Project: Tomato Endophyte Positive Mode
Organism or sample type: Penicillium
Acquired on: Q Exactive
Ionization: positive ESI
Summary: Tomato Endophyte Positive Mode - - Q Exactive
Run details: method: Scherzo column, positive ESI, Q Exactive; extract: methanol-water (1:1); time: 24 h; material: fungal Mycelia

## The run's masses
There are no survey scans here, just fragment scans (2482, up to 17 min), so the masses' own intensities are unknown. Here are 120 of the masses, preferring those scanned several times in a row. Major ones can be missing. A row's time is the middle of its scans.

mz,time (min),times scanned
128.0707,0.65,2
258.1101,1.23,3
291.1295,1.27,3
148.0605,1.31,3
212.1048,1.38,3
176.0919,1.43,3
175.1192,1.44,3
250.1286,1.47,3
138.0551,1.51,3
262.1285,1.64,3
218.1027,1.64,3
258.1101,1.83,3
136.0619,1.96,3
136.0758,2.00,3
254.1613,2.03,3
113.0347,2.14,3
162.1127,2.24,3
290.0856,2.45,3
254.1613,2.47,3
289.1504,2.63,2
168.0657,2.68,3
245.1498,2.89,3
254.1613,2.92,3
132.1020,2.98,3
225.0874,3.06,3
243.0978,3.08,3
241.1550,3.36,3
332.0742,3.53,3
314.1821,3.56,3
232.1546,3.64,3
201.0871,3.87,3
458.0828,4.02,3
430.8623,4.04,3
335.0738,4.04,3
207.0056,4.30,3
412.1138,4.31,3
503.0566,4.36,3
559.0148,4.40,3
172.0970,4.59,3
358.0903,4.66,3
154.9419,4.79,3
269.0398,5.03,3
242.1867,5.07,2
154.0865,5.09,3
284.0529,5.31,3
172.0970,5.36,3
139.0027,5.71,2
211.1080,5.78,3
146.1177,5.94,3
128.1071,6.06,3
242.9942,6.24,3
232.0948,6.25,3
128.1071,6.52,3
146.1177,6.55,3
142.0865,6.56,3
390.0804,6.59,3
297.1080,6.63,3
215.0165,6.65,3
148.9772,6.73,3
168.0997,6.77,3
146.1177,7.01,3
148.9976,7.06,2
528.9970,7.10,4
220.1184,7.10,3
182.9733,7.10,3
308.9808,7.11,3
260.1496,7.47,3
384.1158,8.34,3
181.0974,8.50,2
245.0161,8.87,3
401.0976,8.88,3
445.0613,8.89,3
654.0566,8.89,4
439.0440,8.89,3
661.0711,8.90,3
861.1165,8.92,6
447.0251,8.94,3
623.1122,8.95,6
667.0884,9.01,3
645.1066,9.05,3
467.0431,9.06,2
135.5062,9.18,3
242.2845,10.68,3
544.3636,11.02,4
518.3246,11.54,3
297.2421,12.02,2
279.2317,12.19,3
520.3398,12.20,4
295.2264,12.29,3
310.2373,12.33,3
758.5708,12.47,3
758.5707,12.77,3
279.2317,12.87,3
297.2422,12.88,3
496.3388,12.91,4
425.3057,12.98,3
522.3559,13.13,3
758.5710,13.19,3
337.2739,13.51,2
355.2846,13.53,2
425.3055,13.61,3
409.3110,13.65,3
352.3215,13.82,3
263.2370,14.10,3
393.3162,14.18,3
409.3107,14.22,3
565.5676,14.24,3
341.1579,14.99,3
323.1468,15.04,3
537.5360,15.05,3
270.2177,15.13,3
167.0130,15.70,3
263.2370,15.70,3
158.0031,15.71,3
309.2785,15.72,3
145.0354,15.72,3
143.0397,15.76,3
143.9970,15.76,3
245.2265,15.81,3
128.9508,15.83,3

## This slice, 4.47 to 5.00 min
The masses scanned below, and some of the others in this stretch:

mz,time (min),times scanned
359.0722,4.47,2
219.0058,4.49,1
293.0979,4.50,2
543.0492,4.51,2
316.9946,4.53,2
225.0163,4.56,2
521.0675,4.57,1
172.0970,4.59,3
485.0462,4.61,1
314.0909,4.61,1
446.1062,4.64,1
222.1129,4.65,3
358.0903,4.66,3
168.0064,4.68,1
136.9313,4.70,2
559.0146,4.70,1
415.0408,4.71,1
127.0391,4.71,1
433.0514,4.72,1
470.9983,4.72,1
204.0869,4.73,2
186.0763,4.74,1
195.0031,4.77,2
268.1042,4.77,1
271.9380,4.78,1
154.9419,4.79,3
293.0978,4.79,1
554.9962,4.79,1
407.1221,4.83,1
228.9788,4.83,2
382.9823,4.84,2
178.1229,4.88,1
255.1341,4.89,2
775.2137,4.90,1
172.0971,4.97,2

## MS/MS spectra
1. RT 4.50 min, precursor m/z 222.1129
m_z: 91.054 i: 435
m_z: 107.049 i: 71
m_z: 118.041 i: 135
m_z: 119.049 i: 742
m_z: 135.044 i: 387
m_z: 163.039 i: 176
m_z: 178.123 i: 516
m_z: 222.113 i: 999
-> The ion is C12H16NO3+. (p = 1.00).
Peak formulas, by exact mass: 91.054: C7H7+ | 107.049: C7H7O+ | 118.041: C8H6O+• | 119.049: C8H7O+ | 135.044: C8H7O2+ (C4H9NO lost) | 163.039: C9H7O3+ (C3H9N lost) | 178.123: C11H16NO+ (CO2 lost) | 222.113: C12H16NO3+ (precursor)

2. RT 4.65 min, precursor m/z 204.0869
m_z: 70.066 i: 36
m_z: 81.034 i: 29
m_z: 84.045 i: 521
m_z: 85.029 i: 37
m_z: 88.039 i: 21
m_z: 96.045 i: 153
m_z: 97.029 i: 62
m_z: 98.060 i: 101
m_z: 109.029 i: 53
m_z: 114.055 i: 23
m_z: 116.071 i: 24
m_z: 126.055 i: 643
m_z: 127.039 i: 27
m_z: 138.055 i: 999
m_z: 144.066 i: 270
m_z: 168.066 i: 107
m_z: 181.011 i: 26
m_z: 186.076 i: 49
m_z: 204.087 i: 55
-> The ion is C8H14NO5+. (p = 1.00).
Peak formulas, by exact mass: 84.045: C4H6NO+ | 96.045: C5H6NO+ | 97.029: C5H5O2+ | 98.060: C5H8NO+ | 109.029: C6H5O2+ | 126.055: C6H8NO2+ (C2H6O3 lost) | 138.055: C7H8NO2+ | 144.066: C6H10NO3+ (C2H4O2 lost) | 168.066: C8H10NO3+ (2 H2O lost) | 186.076: C8H12NO4+ (H2O lost) | 204.087: C8H14NO5+ (precursor)

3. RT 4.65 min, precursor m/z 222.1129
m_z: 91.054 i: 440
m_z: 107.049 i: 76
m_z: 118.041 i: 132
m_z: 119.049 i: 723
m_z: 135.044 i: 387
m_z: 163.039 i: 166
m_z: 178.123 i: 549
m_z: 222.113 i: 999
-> The ion is C12H16NO3+. (p = 1.00).
Peak formulas, by exact mass: 91.054: C7H7+ | 107.049: C7H7O+ | 118.041: C8H6O+• | 119.049: C8H7O+ | 135.044: C8H7O2+ (C4H9NO lost) | 163.039: C9H7O3+ (C3H9N lost) | 178.123: C11H16NO+ (CO2 lost) | 222.113: C12H16NO3+ (precursor)

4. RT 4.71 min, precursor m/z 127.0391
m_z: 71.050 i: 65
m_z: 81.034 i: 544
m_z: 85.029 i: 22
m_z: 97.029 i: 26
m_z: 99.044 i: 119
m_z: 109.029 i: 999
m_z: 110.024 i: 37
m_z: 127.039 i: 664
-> The ion is C6H7O3+. Possibly formed in the source. (p = 1.00).
Peak formulas, by exact mass: 71.050: C4H7O+ (C2O2 lost) | 81.034: C5H5O+ (CH2O2 lost) | 99.044: C5H7O2+ (CO lost) | 109.029: C6H5O2+ (H2O lost) | 127.039: C6H7O3+ (precursor)

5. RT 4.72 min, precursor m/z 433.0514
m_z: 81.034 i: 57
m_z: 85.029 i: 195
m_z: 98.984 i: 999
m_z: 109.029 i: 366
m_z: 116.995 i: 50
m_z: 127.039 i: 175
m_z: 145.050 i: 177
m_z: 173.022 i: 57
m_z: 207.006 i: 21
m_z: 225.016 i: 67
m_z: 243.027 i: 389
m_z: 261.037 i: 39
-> The ion is C9H23O15P2+. Another ion of the same compound would help confirm this. (p = 0.91).
Peak formulas, by exact mass: 81.034: C5H5O+ | 85.029: C4H5O2+ | 98.984: H4O4P+ | 109.029: C6H5O2+ | 127.039: C6H7O3+ | 145.050: C6H9O4+ | 173.022: C3H10O6P+ | 225.016: C6H10O7P+ | 243.027: C6H12O8P+

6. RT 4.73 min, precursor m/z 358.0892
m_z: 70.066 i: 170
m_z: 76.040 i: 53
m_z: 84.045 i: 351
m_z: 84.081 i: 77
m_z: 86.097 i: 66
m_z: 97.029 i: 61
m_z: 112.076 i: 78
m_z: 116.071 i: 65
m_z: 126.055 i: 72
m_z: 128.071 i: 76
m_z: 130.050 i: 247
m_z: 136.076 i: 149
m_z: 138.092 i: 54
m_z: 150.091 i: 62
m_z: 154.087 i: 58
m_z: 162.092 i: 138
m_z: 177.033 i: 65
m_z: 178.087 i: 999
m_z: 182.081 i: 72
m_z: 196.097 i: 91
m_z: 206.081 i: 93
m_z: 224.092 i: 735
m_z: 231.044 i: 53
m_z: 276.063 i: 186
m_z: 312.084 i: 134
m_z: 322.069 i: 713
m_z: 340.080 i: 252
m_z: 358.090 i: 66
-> Ranked ion formulas (unconfirmed): C13H16N3O9+ 0.64. Top candidate: [M+H]+ of C13H15N3O9. Under C13H16N3O9+: fragments: 340.080 C13H14N3O8+, 322.069 C13H12N3O7+, 312.084 C12H14N3O7+, 276.063 C12H10N3O5+, 224.092 C11H14NO4+, 206.081 C11H12NO3+, 196.097 C10H14NO3+, 182.081 C9H12NO3+, 178.087 C10H12NO2+, 162.092 C10H12NO+, 154.087 C8H12NO2+, 150.091 C9H12NO+, 138.092 C8H12NO+, 136.076 C8H10NO+, 130.050 C5H8NO3+, 128.071 C6H10NO2+, 126.055 C6H8NO2+, 116.071 C5H10NO2+, 112.076 C6H10NO+, 97.029 C5H5O2+, 86.097 C5H12N+, 84.081 C5H10N+, 84.045 C4H6NO+, 76.040 C2H6NO2+, 70.066 C4H8N+. Neutral losses: H2O to 340.080, 2 H2O to 322.069, CH2O2 to 312.084.

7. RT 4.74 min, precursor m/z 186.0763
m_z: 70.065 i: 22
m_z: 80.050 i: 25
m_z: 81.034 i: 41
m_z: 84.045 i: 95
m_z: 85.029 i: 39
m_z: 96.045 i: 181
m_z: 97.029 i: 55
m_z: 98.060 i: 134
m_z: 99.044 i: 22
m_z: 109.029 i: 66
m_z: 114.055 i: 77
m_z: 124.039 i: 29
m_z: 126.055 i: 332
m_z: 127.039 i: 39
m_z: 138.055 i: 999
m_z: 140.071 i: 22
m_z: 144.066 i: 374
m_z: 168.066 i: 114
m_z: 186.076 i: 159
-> The ion is C8H12NO4+. (p = 1.00). Likely class: Organooxygen compounds.
Peak formulas, by exact mass: 81.034: C5H5O+ | 84.045: C4H6NO+ | 96.045: C5H6NO+ (C3H6O3 lost) | 97.029: C5H5O2+ (C3H7NO2 lost) | 98.060: C5H8NO+ (C3H4O3 lost) | 109.029: C6H5O2+ (C2H7NO2 lost) | 114.055: C5H8NO2+ (C3H4O2 lost) | 126.055: C6H8NO2+ (C2H4O2 lost) | 138.055: C7H8NO2+ (CH4O2 lost) | 144.066: C6H10NO3+ (C2H2O lost) | 168.066: C8H10NO3+ (H2O lost) | 186.076: C8H12NO4+ (precursor)

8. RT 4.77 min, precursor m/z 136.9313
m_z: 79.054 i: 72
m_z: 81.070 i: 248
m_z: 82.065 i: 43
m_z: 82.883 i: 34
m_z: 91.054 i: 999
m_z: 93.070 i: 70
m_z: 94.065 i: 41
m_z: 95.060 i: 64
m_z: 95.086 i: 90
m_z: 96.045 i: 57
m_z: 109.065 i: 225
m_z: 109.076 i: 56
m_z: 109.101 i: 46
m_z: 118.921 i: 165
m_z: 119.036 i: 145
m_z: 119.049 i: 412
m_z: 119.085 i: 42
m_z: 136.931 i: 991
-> Neutral losses: H2O to 118.921.

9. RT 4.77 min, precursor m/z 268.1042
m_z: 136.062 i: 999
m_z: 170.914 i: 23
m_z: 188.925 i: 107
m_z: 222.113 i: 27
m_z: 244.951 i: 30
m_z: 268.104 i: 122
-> The ion is C10H14N5O4+. (p = 0.95).
Peak formulas, by exact mass: 136.062: C5H6N5+ | 268.104: C10H14N5O4+ (precursor)

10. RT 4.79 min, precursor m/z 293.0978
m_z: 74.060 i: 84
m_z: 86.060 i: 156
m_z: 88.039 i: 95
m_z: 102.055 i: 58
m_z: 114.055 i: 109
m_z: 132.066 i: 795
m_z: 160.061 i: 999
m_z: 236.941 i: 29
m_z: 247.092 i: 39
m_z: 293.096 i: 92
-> [M+H]+, C10H16N2O8, O=C(O)CN(CCN(CC(=O)O)CC(=O)O)CC(=O)O, EDTA [level 2]. (Organic acids and derivatives / Carboxylic acids and derivatives).
Peak formulas, by exact mass: 74.060: C3H8NO+ | 86.060: C4H8NO+ | 88.039: C3H6NO2+ | 102.055: C4H8NO2+ | 114.055: C5H8NO2+ | 132.066: C5H10NO3+ | 160.061: C6H10NO4+ (piece *CCN(CC(=O)O)CC(=O)O) | 247.092: C9H15N2O6+ (CH2O2 lost) | 293.096: C10H17N2O8+ (precursor)

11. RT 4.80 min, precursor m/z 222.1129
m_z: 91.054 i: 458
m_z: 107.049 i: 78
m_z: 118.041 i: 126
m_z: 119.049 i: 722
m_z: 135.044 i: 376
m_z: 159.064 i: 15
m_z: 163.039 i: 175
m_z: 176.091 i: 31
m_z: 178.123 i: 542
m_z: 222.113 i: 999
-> The ion is C12H16NO3+. (p = 1.00).
Peak formulas, by exact mass: 91.054: C7H7+ | 107.049: C7H7O+ | 118.041: C8H6O+• | 119.049: C8H7O+ | 135.044: C8H7O2+ (C4H9NO lost) | 163.039: C9H7O3+ (C3H9N lost) | 178.123: C11H16NO+ (CO2 lost) | 222.113: C12H16NO3+ (precursor)

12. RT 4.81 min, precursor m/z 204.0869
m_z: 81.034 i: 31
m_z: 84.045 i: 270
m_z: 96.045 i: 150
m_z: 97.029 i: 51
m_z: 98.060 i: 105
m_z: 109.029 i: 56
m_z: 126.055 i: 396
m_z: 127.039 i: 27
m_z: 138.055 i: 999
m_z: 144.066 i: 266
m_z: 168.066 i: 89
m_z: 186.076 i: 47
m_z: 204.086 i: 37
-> N-acetylglucosamine, C8H15NO6, [M+H-H2O]+, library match (level 2). SMILES OC1OC(CO)C(O)C(O)C1NC(C)=O Could also be N-Acetyl-D-Mannosamine (CC(O)=NC(C=O)C(O)C(O)C(O)CO).
Peak formulas, by exact mass: 81.034: C5H5O+ | 84.045: C4H6NO+ | 96.045: C5H6NO+ | 97.029: C5H5O2+ | 98.060: C5H8NO+ | 109.029: C6H5O2+ | 126.055: C6H8NO2+ (C2H6O3 lost) | 127.039: C6H7O3+ (C2H7NO2 lost) | 138.055: C7H8NO2+ | 144.066: C6H10NO3+ (C2H4O2 lost) | 168.066: C8H10NO3+ (2 H2O lost) | 186.076: C8H12NO4+ (H2O lost) | 204.086: C8H14NO5+ (precursor)

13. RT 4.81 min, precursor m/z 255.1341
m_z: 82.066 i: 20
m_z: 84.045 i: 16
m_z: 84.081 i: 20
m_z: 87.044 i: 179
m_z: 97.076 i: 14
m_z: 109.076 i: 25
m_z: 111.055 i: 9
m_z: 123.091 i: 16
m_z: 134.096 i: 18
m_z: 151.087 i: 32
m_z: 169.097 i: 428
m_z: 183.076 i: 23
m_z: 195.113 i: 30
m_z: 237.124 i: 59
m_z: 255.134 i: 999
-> The ion is C12H19N2O4+. (p = 0.99).
Peak formulas, by exact mass: 82.066: C5H8N+ | 84.081: C5H10N+ | 87.044: C4H7O2+ | 109.076: C6H9N2+ | 134.096: C9H12N+ | 151.087: C8H11N2O+ | 169.097: C8H13N2O2+ (C4H6O2 lost) | 183.076: C8H11N2O3+ (C4H8O lost) | 195.113: C10H15N2O2+ (C2H4O2 lost) | 237.124: C12H17N2O3+ (H2O lost) | 255.134: C12H19N2O4+ (precursor)

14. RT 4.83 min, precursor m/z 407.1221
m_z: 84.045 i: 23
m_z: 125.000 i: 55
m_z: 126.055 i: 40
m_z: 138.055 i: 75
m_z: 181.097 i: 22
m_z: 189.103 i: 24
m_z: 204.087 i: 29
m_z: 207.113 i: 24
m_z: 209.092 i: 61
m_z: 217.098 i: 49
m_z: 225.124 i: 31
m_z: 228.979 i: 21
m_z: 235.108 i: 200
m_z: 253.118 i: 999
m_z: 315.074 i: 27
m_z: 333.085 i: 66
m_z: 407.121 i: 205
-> Ranked ion formulas (unconfirmed): C15H24N2O9P+ 0.44. Small ions: 138.055 C7H8NO2+.

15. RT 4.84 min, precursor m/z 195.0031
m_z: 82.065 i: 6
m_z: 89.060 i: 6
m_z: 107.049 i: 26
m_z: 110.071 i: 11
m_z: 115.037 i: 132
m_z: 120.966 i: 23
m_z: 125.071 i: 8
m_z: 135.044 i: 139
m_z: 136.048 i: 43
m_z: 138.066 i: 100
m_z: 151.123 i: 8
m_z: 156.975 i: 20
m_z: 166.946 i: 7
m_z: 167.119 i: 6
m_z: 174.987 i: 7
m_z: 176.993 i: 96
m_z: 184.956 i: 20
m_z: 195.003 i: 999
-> Ion C3H9NaO6P+, likely [M+Na]+ of C3H9O6P; structure open.

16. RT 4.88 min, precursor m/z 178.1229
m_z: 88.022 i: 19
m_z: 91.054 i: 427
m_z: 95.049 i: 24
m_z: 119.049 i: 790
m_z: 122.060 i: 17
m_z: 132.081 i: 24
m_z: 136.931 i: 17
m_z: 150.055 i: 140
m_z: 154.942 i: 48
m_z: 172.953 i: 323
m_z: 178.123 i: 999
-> The ion is C11H16NO+. (p = 1.00).
Peak formulas, by exact mass: 91.054: C7H7+ (C4H9NO lost) | 119.049: C8H7O+ (C3H9N lost) | 178.123: C11H16NO+ (precursor)

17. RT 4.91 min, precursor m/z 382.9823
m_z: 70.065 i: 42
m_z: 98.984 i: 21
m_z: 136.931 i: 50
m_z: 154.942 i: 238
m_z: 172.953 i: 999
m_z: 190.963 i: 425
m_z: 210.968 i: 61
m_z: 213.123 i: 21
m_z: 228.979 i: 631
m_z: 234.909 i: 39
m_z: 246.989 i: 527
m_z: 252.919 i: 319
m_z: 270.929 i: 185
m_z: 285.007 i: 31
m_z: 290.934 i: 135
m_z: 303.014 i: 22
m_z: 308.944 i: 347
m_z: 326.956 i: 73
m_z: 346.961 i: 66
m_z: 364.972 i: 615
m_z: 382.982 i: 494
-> Reads as inorganic or metal-containing ion. (p = 0.80)

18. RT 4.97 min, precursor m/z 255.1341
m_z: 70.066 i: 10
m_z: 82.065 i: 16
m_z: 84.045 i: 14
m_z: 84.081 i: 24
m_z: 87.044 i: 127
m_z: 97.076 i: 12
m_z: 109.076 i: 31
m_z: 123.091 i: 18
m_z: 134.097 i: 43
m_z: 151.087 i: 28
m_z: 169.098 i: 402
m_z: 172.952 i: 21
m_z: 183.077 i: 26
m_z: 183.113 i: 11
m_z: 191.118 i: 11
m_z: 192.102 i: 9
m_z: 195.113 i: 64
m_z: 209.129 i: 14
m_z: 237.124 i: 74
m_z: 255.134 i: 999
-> The ion is C12H19N2O4+. (p = 0.99).
Peak formulas, by exact mass: 84.081: C5H10N+ | 87.044: C4H7O2+ | 109.076: C6H9N2+ | 123.091: C7H11N2+ | 134.097: C9H12N+ | 151.087: C8H11N2O+ | 169.098: C8H13N2O2+ (C4H6O2 lost) | 183.077: C8H11N2O3+ (C4H8O lost) | 195.113: C10H15N2O2+ (C2H4O2 lost) | 237.124: C12H17N2O3+ (H2O lost) | 255.134: C12H19N2O4+ (precursor)

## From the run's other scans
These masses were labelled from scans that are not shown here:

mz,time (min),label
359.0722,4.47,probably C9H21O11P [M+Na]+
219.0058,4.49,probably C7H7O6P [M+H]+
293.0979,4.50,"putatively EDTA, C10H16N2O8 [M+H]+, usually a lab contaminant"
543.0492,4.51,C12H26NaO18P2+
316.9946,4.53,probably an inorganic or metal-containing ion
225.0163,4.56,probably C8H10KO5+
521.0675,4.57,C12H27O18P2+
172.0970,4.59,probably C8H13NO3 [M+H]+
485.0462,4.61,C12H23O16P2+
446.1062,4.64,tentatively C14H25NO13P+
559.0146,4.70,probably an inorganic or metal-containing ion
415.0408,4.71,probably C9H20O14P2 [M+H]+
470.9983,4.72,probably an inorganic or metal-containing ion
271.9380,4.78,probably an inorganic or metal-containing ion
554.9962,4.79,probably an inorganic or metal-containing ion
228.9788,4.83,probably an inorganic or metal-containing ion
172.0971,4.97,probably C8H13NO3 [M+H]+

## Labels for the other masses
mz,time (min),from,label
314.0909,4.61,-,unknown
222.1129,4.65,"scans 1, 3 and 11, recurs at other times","C12H16NO3+ (perhaps background, or a peak's tail)"
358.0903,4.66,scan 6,unknown
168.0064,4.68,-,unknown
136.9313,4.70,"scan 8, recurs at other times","unknown (perhaps background, or a peak's tail)"
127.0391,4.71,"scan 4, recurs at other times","C6H7O3+ (perhaps background, or a peak's tail)"
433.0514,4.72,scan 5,probably C9H23O15P2+
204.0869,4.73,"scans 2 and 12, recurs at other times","putatively N-acetylglucosamine or an isomer, C8H15NO6 [M+H-H2O]+ (perhaps background, or a peak's tail)"
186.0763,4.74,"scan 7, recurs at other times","C8H12NO4+ (perhaps background, or a peak's tail)"
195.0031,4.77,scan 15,probably C3H9O6P [M+Na]+
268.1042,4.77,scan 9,C10H14N5O4+
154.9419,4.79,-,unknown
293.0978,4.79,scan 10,"putatively EDTA, C10H16N2O8 [M+H]+, usually a lab contaminant"
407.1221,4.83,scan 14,unknown
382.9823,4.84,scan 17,probably an inorganic or metal-containing ion
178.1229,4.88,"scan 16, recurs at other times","C11H16NO+ (perhaps background, or a peak's tail)"
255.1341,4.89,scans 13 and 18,C12H19N2O4+
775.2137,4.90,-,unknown